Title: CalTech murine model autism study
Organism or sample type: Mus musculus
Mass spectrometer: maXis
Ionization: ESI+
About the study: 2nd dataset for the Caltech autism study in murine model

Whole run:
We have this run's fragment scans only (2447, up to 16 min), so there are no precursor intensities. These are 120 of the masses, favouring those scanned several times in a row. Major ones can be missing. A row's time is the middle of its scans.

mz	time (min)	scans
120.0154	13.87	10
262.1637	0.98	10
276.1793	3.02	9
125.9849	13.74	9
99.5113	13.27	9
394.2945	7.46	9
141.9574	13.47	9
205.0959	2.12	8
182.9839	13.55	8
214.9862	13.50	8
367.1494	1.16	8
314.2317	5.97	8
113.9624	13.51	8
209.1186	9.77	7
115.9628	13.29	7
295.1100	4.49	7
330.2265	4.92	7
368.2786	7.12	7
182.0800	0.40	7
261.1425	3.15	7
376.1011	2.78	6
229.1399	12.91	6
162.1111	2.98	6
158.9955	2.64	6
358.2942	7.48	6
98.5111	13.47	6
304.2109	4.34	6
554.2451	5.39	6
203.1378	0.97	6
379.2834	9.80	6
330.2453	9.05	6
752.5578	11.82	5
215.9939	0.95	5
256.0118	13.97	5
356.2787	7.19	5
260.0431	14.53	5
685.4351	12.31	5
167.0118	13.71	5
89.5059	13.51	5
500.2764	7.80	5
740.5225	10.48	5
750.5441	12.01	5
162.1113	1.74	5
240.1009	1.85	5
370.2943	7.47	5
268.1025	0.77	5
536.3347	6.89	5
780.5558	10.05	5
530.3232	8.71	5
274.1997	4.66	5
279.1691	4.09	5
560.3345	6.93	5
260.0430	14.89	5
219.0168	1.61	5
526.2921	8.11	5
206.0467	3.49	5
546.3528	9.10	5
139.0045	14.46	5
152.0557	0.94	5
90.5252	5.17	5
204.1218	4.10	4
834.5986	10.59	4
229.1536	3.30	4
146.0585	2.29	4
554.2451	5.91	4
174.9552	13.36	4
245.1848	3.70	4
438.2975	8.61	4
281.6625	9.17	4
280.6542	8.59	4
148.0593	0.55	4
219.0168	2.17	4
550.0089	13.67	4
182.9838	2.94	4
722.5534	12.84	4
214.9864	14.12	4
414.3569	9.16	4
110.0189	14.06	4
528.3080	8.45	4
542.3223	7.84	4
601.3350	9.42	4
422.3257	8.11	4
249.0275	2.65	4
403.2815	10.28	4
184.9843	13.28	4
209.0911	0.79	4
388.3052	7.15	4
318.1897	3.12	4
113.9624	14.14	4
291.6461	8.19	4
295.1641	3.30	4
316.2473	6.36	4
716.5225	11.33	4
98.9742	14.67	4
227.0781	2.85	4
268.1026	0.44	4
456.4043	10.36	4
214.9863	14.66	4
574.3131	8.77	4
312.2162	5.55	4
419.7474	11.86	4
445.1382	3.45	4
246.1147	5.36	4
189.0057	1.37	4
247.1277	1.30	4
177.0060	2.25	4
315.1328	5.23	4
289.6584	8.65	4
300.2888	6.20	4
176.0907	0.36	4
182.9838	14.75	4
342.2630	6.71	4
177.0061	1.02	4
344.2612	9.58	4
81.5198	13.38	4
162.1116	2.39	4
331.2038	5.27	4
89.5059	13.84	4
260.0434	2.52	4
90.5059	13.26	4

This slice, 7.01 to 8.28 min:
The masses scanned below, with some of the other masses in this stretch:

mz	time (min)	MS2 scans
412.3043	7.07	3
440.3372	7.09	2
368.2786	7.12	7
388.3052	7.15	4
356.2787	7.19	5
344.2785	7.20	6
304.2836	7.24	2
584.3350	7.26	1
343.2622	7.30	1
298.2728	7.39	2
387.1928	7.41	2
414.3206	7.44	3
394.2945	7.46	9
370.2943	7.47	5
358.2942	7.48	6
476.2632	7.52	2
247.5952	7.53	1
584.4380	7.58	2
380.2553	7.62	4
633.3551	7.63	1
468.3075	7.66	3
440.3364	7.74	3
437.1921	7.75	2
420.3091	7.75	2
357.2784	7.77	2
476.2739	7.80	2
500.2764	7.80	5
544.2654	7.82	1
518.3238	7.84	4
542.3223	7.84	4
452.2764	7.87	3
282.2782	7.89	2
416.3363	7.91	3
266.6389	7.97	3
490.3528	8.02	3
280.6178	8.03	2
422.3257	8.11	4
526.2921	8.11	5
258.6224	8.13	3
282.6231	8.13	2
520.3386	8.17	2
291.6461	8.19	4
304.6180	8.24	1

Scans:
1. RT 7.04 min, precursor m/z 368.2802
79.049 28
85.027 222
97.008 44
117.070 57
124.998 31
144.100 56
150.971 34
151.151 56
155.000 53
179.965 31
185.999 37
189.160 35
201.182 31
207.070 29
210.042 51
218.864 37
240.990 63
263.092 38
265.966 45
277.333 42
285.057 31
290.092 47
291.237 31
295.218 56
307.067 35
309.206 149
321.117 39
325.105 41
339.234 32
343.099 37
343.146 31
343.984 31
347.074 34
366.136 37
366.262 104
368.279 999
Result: CAR 14:2, C21H37NO4, [M+H]+; acylcarnitine by its class-specific fragments.
Fragment ions:
368.279 = C21H38NO4+ (precursor)
309.206 = C18H29O4+ (C3H9N lost)
201.182 = C12H25O2+ (C9H13NO2 lost)
144.100 = C7H14NO2+
85.027 = C4H5O2+

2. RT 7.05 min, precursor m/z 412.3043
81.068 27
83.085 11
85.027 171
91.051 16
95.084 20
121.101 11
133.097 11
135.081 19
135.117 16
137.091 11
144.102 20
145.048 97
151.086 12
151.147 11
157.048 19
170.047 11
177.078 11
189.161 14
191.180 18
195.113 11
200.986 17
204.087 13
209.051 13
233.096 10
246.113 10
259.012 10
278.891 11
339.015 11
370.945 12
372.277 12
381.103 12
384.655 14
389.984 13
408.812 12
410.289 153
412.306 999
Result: [M+H]+ of CAR 16:2;O, C23H41NO5 (rule-based lipid annotation).
Fragment ions:
412.306 = C23H42NO5+ (precursor)
204.087 = C8H14NO5+
189.161 = C14H21+
157.048 = C7H9O4+
151.147 = C11H19+
145.048 = C6H9O4+
144.102 = C7H14NO2+
135.117 = C10H15+
121.101 = C9H13+
95.084 = C7H11+
85.027 = C4H5O2+
83.085 = C6H11+
81.068 = C6H9+

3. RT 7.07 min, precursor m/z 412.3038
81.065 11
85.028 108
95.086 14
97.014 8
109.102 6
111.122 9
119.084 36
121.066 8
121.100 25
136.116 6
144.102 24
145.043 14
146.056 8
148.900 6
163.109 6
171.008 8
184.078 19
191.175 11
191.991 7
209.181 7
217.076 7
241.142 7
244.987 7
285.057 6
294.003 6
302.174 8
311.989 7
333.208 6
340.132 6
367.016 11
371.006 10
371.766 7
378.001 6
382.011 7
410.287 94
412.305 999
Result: CAR 16:2;O, C23H41NO5, [M+H]+; acylcarnitine by its class-specific fragments.
Fragment ions:
412.305 = C23H42NO5+ (precursor)
241.142 = C13H21O4+ (C10H21NO lost)
144.102 = C7H14NO2+
121.100 = C9H13+
119.084 = C9H11+
109.102 = C8H13+
95.086 = C7H11+
85.028 = C4H5O2+

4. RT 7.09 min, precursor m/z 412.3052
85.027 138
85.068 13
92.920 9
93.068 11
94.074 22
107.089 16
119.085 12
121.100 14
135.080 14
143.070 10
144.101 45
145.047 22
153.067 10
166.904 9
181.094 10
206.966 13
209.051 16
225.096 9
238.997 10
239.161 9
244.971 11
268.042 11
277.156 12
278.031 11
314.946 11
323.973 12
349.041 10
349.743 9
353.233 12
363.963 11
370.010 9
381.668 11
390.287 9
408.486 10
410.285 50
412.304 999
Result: Level 3: CAR 16:2;O | C23H41NO5 | [M+H]+.
Fragment ions:
412.304 = C23H42NO5+ (precursor)
239.161 = C14H23O3+ (C9H19NO2 lost)
145.047 = C6H9O4+
144.101 = C7H14NO2+
143.070 = C7H11O3+
135.080 = C9H11O+
121.100 = C9H13+
119.085 = C9H11+
93.068 = C7H9+
85.027 = C4H5O2+

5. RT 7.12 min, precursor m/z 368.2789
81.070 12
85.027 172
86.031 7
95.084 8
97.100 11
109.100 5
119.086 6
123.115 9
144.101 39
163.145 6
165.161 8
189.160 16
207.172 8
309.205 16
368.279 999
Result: CAR 14:2, C21H37NO4, [M+H]+; acylcarnitine by its class-specific fragments.
Fragment ions:
368.279 = C21H38NO4+ (precursor)
309.205 = C18H29O4+ (C3H9N lost)
207.172 = C14H23O+ (C7H15NO3 lost)
144.101 = C7H14NO2+
123.115 = C9H15+
97.100 = C7H13+
95.084 = C7H11+
85.027 = C4H5O2+
81.070 = C6H9+

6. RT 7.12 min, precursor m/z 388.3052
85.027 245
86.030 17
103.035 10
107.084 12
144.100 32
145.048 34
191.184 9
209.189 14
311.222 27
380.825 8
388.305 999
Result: [M+H]+ of CAR 14:0;O, C21H41NO5 (rule-based lipid annotation).
Fragment ions:
388.305 = C21H42NO5+ (precursor)
209.189 = C14H25O+ (C7H17NO4 lost)
145.048 = C6H9O4+
144.100 = C7H14NO2+
107.084 = C8H11+
85.027 = C4H5O2+

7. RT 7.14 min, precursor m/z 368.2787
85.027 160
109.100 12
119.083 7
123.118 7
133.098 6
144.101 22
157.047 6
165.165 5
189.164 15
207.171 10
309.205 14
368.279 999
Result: [M+H]+ of CAR 14:2, C21H37NO4 (rule-based lipid annotation).
Fragment ions:
368.279 = C21H38NO4+ (precursor)
309.205 = C18H29O4+ (C3H9N lost)
144.101 = C7H14NO2+
109.100 = C8H13+
85.027 = C4H5O2+

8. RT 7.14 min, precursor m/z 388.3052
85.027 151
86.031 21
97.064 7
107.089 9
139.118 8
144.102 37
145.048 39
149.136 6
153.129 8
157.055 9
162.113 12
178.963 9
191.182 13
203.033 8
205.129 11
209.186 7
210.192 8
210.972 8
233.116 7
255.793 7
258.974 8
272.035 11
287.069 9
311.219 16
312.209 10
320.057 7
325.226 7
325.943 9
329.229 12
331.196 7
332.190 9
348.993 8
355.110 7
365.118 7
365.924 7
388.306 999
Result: Fragments are those of a acylcarnitine. Mass fits CAR 14:0;O, C21H41NO5, as [M+H]+. The places of the oxygens and of any double bond are not determined.
Fragment ions:
388.306 = C21H42NO5+ (precursor)
329.229 = C18H33O5+ (C3H9N lost)
311.219 = C18H31O4+
145.048 = C6H9O4+
144.102 = C7H14NO2+
97.064 = C6H9O+
85.027 = C4H5O2+

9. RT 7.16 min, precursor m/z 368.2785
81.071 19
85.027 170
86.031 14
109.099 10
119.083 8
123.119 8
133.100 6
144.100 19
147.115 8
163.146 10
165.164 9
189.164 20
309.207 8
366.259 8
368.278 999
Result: Fragments are those of a acylcarnitine. Mass fits CAR 14:2, C21H37NO4, as [M+H]+.
Fragment ions:
368.278 = C21H38NO4+ (precursor)
189.164 = C14H21+ (C7H17NO4 lost)
165.164 = C12H21+
147.115 = C11H15+
144.100 = C7H14NO2+
119.083 = C9H11+
85.027 = C4H5O2+

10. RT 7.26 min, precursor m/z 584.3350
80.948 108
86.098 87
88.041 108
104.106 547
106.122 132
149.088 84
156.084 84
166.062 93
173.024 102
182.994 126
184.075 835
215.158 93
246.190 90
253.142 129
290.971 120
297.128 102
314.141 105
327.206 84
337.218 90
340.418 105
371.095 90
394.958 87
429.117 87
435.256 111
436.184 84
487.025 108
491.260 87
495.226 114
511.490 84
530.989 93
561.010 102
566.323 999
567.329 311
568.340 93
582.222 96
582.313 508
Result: Ion C30H51NO8P+, likely [M+H]+ of C30H50NO8P; structure open. Class: Glycerophospholipids. A better scan would help confirm this.
Fragment ions:
566.323 = C30H49NO7P+ (H2O lost)
327.206 = C18H32O3P+
253.142 = C14H21O4+
166.062 = C5H13NO3P+
104.106 = C5H14NO+

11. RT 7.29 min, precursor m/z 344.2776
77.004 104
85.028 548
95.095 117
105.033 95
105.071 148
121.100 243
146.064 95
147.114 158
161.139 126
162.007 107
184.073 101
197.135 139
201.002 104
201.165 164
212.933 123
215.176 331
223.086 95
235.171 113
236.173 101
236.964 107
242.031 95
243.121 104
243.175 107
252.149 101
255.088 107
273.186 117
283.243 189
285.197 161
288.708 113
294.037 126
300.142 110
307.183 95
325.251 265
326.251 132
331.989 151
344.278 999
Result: Tentative composition C19H38NO4+. A better scan would help confirm this.

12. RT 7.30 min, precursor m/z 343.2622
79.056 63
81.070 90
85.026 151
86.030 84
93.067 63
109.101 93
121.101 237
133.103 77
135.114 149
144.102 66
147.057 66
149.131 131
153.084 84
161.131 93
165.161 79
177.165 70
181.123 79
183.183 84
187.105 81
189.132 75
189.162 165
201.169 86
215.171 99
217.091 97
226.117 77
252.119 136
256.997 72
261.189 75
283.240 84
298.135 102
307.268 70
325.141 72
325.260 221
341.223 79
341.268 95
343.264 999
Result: Neutral losses: C2H4O2 to 283.240. By mass alone: 149.131 C11H17+, 121.101 C9H13+, 109.101 C8H13+, 81.070 C6H9+. No confident formula. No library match.

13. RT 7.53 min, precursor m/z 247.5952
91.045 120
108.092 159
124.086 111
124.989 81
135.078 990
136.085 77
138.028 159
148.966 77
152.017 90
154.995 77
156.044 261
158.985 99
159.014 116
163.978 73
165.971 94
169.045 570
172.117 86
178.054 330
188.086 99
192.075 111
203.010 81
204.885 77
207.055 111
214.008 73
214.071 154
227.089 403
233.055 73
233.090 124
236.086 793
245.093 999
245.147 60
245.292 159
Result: No confident formula. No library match.

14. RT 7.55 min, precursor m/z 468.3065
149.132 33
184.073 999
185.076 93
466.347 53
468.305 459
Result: Composition C22H47NO7P+; not identified further. Class: Glycerophospholipids. A better scan would help confirm this.
Fragment ions:
468.305 = C22H47NO7P+ (precursor)
184.073 = C5H15NO4P+

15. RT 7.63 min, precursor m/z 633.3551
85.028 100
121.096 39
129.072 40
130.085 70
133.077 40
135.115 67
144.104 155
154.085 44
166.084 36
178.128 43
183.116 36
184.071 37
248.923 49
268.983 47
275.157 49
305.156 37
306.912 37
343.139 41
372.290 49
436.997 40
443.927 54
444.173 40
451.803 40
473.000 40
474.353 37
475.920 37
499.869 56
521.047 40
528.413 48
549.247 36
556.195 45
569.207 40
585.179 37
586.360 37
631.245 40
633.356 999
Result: By mass alone: 135.115 C10H15+, 121.096 C4H13N2O2+, 85.028 C4H5O2+. No confident formula. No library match.

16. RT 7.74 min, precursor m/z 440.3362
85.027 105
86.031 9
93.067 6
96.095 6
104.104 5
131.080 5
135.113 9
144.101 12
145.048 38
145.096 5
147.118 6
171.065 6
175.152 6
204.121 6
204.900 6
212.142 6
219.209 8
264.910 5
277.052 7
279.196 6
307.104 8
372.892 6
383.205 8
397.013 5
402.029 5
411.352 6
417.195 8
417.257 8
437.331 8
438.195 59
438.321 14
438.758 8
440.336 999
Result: Level 3: CAR 18:2;O | C25H45NO5 | [M+H]+.
Fragment ions:
440.336 = C25H46NO5+ (precursor)
219.209 = C16H27+
212.142 = C15H18N+
204.121 = C9H18NO4+
171.065 = C8H11O4+
145.048 = C6H9O4+
144.101 = C7H14NO2+
85.027 = C4H5O2+

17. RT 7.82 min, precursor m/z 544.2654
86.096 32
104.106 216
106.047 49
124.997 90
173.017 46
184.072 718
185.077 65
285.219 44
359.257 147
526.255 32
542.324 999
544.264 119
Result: Tentative composition C26H43NO9P+. Class: Glycerophospholipids.
Fragment ions:
544.264 = C26H43NO9P+ (precursor)
359.257 = C23H35O3+ (C3H8NO6P lost)
285.219 = C20H29O+
184.072 = C5H15NO4P+
104.106 = C5H14NO+

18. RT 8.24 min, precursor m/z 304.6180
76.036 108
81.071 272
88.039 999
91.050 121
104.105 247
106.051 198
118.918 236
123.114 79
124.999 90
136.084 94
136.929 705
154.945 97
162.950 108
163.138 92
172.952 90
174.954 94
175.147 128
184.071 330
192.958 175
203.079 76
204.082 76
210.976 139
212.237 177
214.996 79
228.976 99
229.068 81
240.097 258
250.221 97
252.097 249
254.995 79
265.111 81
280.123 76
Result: By mass alone: 104.105 C5H14NO+, 88.039 C3H6NO2+. Commonly read as 104.105 (choline), though other structures fit. No confident formula. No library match.

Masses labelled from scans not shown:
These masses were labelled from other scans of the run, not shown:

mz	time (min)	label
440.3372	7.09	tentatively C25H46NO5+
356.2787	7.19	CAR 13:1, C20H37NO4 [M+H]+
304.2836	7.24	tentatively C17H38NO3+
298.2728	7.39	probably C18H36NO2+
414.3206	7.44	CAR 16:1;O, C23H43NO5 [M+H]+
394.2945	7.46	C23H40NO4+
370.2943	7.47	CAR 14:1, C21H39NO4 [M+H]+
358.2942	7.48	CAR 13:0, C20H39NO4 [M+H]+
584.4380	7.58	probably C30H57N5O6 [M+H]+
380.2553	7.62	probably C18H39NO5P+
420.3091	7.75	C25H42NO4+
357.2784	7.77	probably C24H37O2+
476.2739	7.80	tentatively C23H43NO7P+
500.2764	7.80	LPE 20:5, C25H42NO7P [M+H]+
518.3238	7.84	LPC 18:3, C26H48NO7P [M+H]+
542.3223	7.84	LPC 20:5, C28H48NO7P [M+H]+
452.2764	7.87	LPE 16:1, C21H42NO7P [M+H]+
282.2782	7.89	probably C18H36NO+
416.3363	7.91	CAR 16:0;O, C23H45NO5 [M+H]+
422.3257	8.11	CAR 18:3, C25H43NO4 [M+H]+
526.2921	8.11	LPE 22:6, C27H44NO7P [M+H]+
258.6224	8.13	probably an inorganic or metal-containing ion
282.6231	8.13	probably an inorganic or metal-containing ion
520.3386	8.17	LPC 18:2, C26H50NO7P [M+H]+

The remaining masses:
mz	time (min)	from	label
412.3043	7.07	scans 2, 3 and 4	CAR 16:2;O, C23H41NO5 [M+H]+
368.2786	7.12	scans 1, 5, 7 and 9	CAR 14:2, C21H37NO4 [M+H]+
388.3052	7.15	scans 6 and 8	CAR 14:0;O, C21H41NO5 [M+H]+
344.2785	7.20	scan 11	tentatively C19H38NO4+
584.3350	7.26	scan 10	probably C30H50NO8P [M+H]+
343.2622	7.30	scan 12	no label
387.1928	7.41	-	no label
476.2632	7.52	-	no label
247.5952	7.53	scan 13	no label
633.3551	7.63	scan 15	no label
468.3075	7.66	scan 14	probably C22H47NO7P+
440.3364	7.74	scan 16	CAR 18:2;O, C25H45NO5 [M+H]+
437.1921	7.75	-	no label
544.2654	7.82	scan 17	tentatively C26H43NO9P+
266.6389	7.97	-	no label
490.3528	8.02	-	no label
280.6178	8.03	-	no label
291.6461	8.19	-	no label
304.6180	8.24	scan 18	no label